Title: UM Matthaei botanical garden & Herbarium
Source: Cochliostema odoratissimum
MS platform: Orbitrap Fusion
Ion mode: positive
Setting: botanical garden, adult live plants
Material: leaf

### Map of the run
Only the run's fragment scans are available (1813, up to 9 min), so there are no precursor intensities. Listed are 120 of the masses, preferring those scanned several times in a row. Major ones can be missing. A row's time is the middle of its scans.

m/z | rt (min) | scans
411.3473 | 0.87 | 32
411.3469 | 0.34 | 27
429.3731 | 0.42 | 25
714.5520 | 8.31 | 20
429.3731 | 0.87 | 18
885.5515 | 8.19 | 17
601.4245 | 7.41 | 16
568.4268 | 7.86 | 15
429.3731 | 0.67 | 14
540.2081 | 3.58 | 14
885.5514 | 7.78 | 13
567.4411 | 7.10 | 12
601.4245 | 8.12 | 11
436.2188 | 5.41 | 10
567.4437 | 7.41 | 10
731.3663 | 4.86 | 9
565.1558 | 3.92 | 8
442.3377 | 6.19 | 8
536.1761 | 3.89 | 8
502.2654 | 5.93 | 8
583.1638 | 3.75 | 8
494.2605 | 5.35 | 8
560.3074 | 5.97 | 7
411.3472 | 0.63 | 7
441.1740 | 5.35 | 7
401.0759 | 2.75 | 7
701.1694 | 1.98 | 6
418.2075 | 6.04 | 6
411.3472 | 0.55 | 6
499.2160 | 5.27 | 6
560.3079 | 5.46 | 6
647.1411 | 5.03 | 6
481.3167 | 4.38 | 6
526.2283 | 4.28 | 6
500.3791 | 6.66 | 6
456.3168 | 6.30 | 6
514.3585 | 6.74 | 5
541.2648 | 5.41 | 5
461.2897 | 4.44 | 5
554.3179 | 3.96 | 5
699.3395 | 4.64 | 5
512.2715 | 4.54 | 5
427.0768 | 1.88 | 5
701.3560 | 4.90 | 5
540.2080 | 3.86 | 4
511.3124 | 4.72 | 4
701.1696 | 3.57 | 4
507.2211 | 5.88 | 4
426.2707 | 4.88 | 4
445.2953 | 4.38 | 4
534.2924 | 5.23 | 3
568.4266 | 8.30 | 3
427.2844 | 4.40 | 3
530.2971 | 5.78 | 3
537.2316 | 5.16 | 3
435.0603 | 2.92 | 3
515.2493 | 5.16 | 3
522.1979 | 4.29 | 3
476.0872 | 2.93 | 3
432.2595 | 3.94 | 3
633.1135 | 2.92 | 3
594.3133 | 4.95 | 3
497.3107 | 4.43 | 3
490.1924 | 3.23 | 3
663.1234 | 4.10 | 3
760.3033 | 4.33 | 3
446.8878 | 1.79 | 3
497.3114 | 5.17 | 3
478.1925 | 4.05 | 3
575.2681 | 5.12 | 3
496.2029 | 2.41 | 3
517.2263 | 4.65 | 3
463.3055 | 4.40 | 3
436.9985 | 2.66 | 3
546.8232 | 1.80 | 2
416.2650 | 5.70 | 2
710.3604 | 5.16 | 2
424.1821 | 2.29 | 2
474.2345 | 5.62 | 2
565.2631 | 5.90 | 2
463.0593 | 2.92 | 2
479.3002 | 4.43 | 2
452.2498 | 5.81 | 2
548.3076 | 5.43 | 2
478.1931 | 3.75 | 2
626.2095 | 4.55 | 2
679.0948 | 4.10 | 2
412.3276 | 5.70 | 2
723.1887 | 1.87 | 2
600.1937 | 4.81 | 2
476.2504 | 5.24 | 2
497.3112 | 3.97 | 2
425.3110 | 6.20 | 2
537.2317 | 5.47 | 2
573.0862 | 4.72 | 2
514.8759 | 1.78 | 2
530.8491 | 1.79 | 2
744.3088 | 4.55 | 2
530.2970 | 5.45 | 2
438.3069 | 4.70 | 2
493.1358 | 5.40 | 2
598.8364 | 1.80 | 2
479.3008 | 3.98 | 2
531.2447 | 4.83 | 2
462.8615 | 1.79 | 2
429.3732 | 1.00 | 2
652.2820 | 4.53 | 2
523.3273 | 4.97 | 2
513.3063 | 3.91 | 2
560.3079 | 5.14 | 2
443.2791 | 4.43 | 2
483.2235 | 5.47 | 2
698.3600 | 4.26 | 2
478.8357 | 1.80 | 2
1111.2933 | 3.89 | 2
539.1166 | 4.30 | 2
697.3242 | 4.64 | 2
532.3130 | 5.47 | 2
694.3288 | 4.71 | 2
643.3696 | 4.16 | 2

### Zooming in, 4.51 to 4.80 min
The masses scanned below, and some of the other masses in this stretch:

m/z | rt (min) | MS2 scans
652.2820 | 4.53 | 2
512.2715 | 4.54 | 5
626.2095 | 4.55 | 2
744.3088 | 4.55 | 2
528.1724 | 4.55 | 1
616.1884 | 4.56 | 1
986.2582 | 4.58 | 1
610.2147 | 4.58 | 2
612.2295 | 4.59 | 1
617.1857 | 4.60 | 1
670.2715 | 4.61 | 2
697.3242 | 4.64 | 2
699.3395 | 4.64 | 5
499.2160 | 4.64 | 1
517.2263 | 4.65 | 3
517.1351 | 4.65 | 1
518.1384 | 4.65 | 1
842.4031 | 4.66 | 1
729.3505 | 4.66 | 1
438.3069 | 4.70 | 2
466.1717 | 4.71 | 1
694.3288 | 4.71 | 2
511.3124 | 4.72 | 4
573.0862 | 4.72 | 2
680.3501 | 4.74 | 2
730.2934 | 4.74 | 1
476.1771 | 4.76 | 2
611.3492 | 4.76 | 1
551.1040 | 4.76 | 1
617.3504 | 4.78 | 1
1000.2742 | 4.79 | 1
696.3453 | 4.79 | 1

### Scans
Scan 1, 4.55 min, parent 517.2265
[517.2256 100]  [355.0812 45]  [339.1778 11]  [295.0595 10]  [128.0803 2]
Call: Composition C22H38NaO12+; not identified further. Another ion of the same compound would help confirm this.

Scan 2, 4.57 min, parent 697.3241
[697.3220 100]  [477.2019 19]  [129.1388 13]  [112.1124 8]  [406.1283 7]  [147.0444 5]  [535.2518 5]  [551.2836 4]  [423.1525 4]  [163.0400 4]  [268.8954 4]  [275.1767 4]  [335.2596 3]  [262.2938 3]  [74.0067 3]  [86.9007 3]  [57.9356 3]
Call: Small ions: 129.1388 C7H17N2+, 112.1124 C7H14N+. No formula scored well. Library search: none.

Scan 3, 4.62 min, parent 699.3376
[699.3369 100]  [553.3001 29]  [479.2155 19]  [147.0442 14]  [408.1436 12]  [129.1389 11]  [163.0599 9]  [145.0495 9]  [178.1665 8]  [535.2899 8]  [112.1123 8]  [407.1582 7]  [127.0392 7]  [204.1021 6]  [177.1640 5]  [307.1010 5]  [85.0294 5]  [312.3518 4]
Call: Small ions: 129.1389 C7H17N2+, 127.0392 C6H7O3+, 112.1123 C7H14N+. No formula scored well. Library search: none.

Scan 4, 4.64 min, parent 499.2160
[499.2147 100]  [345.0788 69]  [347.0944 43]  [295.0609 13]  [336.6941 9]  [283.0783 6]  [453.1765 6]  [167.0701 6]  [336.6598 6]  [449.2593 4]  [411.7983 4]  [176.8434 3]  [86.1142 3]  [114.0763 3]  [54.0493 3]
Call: Best ion formula, uncertain: C24H35O11+. This scan alone may not settle the call.

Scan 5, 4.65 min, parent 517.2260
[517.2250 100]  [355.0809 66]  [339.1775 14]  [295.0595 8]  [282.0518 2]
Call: Composition C22H38NaO12+; not identified further. Another ion of the same compound would help confirm this.

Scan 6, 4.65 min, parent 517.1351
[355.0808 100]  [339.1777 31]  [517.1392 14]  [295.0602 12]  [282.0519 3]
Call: Neutral losses: C6H10O5 to 355.0808. Fragment formulas: 355.0808 C19H15O7+, 295.0602 C17H11O5+. Best ion formula, uncertain: C25H25O12+. (p = 0.51).
Ranked candidates for C25H24O12 [M+H]+:
  COC(=O)c1oc2cc(OC3OC(CO)C(O)C(O)C3O)ccc2c(=O)c1-c1ccc2c(c1)OCCO2 0.20
  COc1cc(-c2oc3cc(=O)cc4occc(c2OC2OC(CO)C(O)C(O)C2O)c43)cc(OC)c1O 0.08
  other 0.72

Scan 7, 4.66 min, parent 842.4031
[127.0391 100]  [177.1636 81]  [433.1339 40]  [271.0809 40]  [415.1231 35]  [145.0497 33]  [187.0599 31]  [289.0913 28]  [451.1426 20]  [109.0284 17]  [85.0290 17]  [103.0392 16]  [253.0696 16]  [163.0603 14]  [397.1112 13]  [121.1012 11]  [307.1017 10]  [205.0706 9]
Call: Small ions: 127.0391 C6H7O3+, 121.1012 C9H13+, 103.0392 C4H7O3+, 85.0290 C4H5O2+. No formula scored well. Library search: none.

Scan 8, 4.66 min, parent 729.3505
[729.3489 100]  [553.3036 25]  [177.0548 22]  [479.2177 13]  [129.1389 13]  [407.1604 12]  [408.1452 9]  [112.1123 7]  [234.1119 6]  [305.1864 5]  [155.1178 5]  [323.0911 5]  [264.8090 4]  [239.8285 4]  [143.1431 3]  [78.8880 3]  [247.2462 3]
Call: Small ions: 129.1389 C7H17N2+, 112.1123 C7H14N+. No formula scored well. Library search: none.

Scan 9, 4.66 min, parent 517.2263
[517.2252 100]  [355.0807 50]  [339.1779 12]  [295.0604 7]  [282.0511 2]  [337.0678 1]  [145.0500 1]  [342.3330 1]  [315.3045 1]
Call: Composition C22H38NaO12+; not identified further. Another ion of the same compound would help confirm this.

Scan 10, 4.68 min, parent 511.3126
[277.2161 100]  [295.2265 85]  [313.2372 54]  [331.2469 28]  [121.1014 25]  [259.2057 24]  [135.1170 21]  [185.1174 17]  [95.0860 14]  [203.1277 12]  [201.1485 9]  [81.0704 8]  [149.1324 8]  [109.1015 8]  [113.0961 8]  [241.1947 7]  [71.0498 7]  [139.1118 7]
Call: Fragments: 331.2469 C18H35O5+, 313.2372 C18H33O4+, 277.2161 C18H29O2+, 121.1014 C9H13+. C24H47O11+; most likely C24H46O11 as [M+H]+. No structure assigned. (p = 0.99) Likely class: Fatty Acyls.

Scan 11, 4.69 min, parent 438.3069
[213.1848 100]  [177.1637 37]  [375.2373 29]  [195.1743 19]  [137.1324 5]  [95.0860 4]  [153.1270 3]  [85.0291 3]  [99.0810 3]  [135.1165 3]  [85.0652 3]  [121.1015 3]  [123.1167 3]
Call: Ranked ion formulas (unconfirmed): C21H44NO8+, score 0.87. Top candidate: [M+NH4]+ of C21H40O8. If C21H44NO8+: peaks explained: 213.1848 C13H25O2+, 177.1637 C13H21+. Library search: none.

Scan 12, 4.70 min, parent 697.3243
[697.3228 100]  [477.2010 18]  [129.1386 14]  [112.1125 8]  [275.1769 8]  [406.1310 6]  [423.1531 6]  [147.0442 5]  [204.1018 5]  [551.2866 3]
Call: Small ions: 129.1386 C7H17N2+, 112.1125 C7H14N+. No formula scored well. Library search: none.

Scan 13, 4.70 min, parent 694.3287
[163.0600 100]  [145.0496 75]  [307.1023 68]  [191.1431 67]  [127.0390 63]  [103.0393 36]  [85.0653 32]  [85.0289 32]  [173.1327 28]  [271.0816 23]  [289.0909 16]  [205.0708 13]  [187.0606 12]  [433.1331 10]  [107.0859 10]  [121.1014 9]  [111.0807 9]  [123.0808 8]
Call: Fragment formulas: 307.1023 C12H19O9+, 191.1431 C13H19O+, 163.0600 C6H11O5+, 145.0496 C6H9O4+. C31H52NO16+; most likely C31H48O16 as [M+NH4]+. No structure assigned. (p = 1.00)

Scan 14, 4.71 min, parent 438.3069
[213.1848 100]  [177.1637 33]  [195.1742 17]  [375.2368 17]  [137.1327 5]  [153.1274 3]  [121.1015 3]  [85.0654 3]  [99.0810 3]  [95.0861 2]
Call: Fragments: 375.2368 C19H35O7+, 213.1848 C13H25O2+, 195.1742 C13H23O+, 177.1637 C13H21+. Ion C21H44NO8+; neutral C21H40O8, RDBE 2; structure open.

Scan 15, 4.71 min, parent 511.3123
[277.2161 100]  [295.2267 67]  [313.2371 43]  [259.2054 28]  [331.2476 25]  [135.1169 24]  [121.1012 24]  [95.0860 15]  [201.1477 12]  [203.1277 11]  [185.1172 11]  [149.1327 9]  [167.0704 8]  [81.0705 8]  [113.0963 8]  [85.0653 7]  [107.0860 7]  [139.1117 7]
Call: Fragment formulas: 331.2476 C18H35O5+, 313.2371 C18H33O4+, 277.2161 C18H29O2+, 259.2054 C18H27O+, 135.1169 C10H15+, 121.1012 C9H13+. C24H47O11+; most likely C24H46O11 as [M+H]+. No structure assigned. (p = 0.99) Likely class: Fatty Acyls.

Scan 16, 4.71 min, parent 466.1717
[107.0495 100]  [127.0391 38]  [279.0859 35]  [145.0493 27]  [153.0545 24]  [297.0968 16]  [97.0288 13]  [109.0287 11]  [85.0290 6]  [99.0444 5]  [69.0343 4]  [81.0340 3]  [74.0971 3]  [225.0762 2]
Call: Assigned ions: 279.0859 C14H15O6+, 127.0391 C6H7O3+, 107.0495 C7H7O+. Tentatively O=C(Cc1ccc(O)cc1)OC1C(O)C(O)C(O)C(O)C1OC(=O)Cc1ccc(O)cc1 or a related isomer (C22H24O10, [M+NH4]+). (p = 0.51) Likely class: Organooxygen compounds.

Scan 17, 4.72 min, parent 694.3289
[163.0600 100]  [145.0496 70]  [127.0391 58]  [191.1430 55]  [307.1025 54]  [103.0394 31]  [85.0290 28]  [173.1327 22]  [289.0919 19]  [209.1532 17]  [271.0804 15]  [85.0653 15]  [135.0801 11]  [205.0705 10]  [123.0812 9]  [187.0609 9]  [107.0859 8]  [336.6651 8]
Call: Peaks explained: 191.1430 C13H19O+, 163.0600 C6H11O5+, 145.0496 C6H9O4+, 127.0391 C6H7O3+. C31H52NO16+; most likely C31H48O16 as [M+NH4]+. No structure assigned. (p = 1.00)

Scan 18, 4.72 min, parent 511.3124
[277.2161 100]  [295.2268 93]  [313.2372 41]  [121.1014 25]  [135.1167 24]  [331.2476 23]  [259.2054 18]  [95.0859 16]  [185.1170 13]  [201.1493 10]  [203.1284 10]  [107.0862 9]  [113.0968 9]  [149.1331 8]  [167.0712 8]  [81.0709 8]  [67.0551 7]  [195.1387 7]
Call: Assigned ions: 313.2372 C18H33O4+, 277.2161 C18H29O2+, 121.1014 C9H13+. C24H47O11+; most likely C24H46O11 as [M+H]+. No structure assigned. (p = 0.99) Likely class: Fatty Acyls.

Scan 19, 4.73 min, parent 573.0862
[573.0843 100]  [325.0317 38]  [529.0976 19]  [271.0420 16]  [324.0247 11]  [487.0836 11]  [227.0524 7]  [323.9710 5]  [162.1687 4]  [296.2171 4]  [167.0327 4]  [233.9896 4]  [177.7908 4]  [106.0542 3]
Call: The precursor loses CO2 (carbon dioxide) to 529.0976. C24H22O15, [M+Na]+: Quercetin 3-O-malonylglucoside or an isomer (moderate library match). O=C(O)CC(=O)OCC1OC(Oc2c(-c3ccc(O)c(O)c3)oc3cc(O)cc(O)c3c2=O)C(O)C(O)C1O. Class: Phenylpropanoids and polyketides / Flavonoids.

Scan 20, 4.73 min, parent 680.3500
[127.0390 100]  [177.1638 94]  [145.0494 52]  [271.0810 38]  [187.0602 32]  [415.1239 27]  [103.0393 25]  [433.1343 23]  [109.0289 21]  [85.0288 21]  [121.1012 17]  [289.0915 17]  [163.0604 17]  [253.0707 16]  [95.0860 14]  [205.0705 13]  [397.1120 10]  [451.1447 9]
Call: Assigned product ions: 271.0810 C12H15O7+, 177.1638 C13H21+, 145.0494 C6H9O4+, 127.0390 C6H7O3+. C31H54NO15+; most likely C31H50O15 as [M+NH4]+. No structure assigned. (p = 0.97)

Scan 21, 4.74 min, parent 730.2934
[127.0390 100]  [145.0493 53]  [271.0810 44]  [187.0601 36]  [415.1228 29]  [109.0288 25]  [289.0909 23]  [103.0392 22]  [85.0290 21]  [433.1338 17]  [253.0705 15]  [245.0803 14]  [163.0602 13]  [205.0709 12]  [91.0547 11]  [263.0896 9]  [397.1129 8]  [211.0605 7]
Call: Fragments: 271.0810 C12H15O7+, 187.0601 C8H11O5+, 145.0493 C6H9O4+, 127.0390 C6H7O3+. C33H48NO17+; most likely C33H44O17 as [M+NH4]+. No structure assigned. (p = 0.82)

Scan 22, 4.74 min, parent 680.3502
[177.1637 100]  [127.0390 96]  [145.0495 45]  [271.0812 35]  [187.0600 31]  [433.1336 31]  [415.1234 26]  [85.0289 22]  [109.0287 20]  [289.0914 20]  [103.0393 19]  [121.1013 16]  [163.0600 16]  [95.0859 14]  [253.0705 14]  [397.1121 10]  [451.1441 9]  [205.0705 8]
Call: Assigned product ions: 271.0812 C12H15O7+, 177.1637 C13H21+, 145.0495 C6H9O4+, 127.0390 C6H7O3+. C31H54NO15+; most likely C31H50O15 as [M+NH4]+. No structure assigned. (p = 0.97)

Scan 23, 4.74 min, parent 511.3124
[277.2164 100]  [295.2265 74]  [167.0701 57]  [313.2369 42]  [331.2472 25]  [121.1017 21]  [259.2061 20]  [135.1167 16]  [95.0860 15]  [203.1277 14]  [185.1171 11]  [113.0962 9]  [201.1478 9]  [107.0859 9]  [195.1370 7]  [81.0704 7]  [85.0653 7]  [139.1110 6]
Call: C24H47O11+; most likely C24H46O11 as [M+H]+. No structure assigned. (p = 0.98) Likely class: Fatty Acyls.

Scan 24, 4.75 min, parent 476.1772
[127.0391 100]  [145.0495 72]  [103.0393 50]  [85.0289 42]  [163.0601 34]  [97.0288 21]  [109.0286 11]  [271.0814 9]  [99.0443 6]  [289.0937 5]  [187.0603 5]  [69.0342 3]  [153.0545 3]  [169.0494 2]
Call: Fragments: 145.0495 C6H9O4+, 127.0391 C6H7O3+, 103.0393 C4H7O3+. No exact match. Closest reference: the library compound, COC(=O)c1ccccc1OC1OC(CO)C(O)C(O)C1OC1OC(C)C(O)C(O)C1O ([M+NH4]+ 478.1919), shifted by -2.0157 (-H2). Formula C20H26O12, [M+NH4]+. The scaffold is a hypothesis.

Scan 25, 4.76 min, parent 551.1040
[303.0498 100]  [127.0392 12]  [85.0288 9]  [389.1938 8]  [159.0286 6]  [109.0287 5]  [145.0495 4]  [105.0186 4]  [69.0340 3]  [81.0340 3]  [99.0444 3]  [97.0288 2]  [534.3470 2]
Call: Appears at about the same time as scan 19, and the two masses fit one molecule, C24H22O15, as [M+Na]+ there and [M+H]+ here. Assigned ions: 303.0498 C15H11O7+, 159.0286 C6H7O5+, 145.0495 C6H9O4+, 127.0392 C6H7O3+, 109.0287 C6H5O2+, 85.0288 C4H5O2+. Putatively Quercetin 3-O-malonylglucoside (C24H22O15, [M+H]+): O=C(O)CC(=O)OCC1OC(Oc2c(-c3ccc(O)c(O)c3)oc3cc(O)cc(O)c3c2=O)C(O)C(O)C1O Stereochemistry is not determined. Compound class: Phenylpropanoids and polyketides > Flavonoids.

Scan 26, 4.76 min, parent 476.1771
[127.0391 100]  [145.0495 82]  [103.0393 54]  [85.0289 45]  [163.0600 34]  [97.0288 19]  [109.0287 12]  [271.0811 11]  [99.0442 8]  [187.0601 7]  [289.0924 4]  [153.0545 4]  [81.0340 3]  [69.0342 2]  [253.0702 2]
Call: Fragments: 145.0495 C6H9O4+, 127.0391 C6H7O3+, 103.0393 C4H7O3+, 85.0289 C4H5O2+. Level 3: related to the [M+NH4]+ ion of a known compound, COC(=O)c1ccccc1OC1OC(CO)C(O)C(O)C1OC1OC(C)C(O)C(O)C1O, with -H2 (-2.0157 Da). Ion C20H30NO12+, neutral C20H26O12. Treat the relationship as a lead only.

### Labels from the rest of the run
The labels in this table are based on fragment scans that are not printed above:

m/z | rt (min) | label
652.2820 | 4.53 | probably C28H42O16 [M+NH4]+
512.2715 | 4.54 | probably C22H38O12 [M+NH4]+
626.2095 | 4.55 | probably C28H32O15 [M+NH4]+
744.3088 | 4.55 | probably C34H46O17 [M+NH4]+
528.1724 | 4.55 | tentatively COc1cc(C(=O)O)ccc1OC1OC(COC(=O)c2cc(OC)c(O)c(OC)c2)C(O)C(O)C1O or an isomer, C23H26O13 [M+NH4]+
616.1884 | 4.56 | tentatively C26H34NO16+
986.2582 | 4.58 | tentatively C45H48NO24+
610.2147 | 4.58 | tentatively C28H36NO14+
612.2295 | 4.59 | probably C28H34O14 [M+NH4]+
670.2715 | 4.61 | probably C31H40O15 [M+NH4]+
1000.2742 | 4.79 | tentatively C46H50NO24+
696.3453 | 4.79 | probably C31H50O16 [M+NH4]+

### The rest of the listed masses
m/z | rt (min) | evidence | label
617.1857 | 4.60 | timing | probably [M+Na]+ of the molecule that gives 612.2295 (C28H34O14)
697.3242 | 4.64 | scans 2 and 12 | not assigned
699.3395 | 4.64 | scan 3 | not assigned
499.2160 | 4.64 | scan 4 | tentatively C24H35O11+
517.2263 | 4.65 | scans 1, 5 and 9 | probably C22H38NaO12+
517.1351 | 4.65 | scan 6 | tentatively C25H25O12+
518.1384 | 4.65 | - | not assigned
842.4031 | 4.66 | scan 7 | not assigned
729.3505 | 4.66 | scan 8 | not assigned
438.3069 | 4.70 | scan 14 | C21H44NO8+
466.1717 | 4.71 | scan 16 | tentatively O=C(Cc1ccc(O)cc1)OC1C(O)C(O)C(O)C(O)C1OC(=O)Cc1ccc(O)cc1 or an isomer, C22H24O10 [M+NH4]+
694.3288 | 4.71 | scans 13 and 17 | probably C31H48O16 [M+NH4]+
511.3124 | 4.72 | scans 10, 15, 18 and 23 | probably C24H46O11 [M+H]+
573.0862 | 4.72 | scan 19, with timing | probably [M+Na]+ of the molecule that gives 551.1040 (putatively Quercetin 3-O-malonylglucoside or an isomer)
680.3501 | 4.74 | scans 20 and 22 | probably C31H50O15 [M+NH4]+
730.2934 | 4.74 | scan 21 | probably C33H44O17 [M+NH4]+
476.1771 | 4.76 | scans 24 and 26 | probably C20H26O12 [M+NH4]+
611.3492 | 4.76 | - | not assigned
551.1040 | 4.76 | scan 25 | putatively Quercetin 3-O-malonylglucoside or an isomer, C24H22O15 [M+H]+
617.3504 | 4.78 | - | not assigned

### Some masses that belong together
- At 4.59 min, 2 masses probably come from one molecule, C28H34O14: 612.2295 [M+NH4]+ and 617.1857 [M+Na]+.
- At 4.76 min, 2 masses probably come from one molecule, putatively Quercetin 3-O-malonylglucoside or an isomer (C24H22O15): 551.1040 [M+H]+ and 573.0862 [M+Na]+.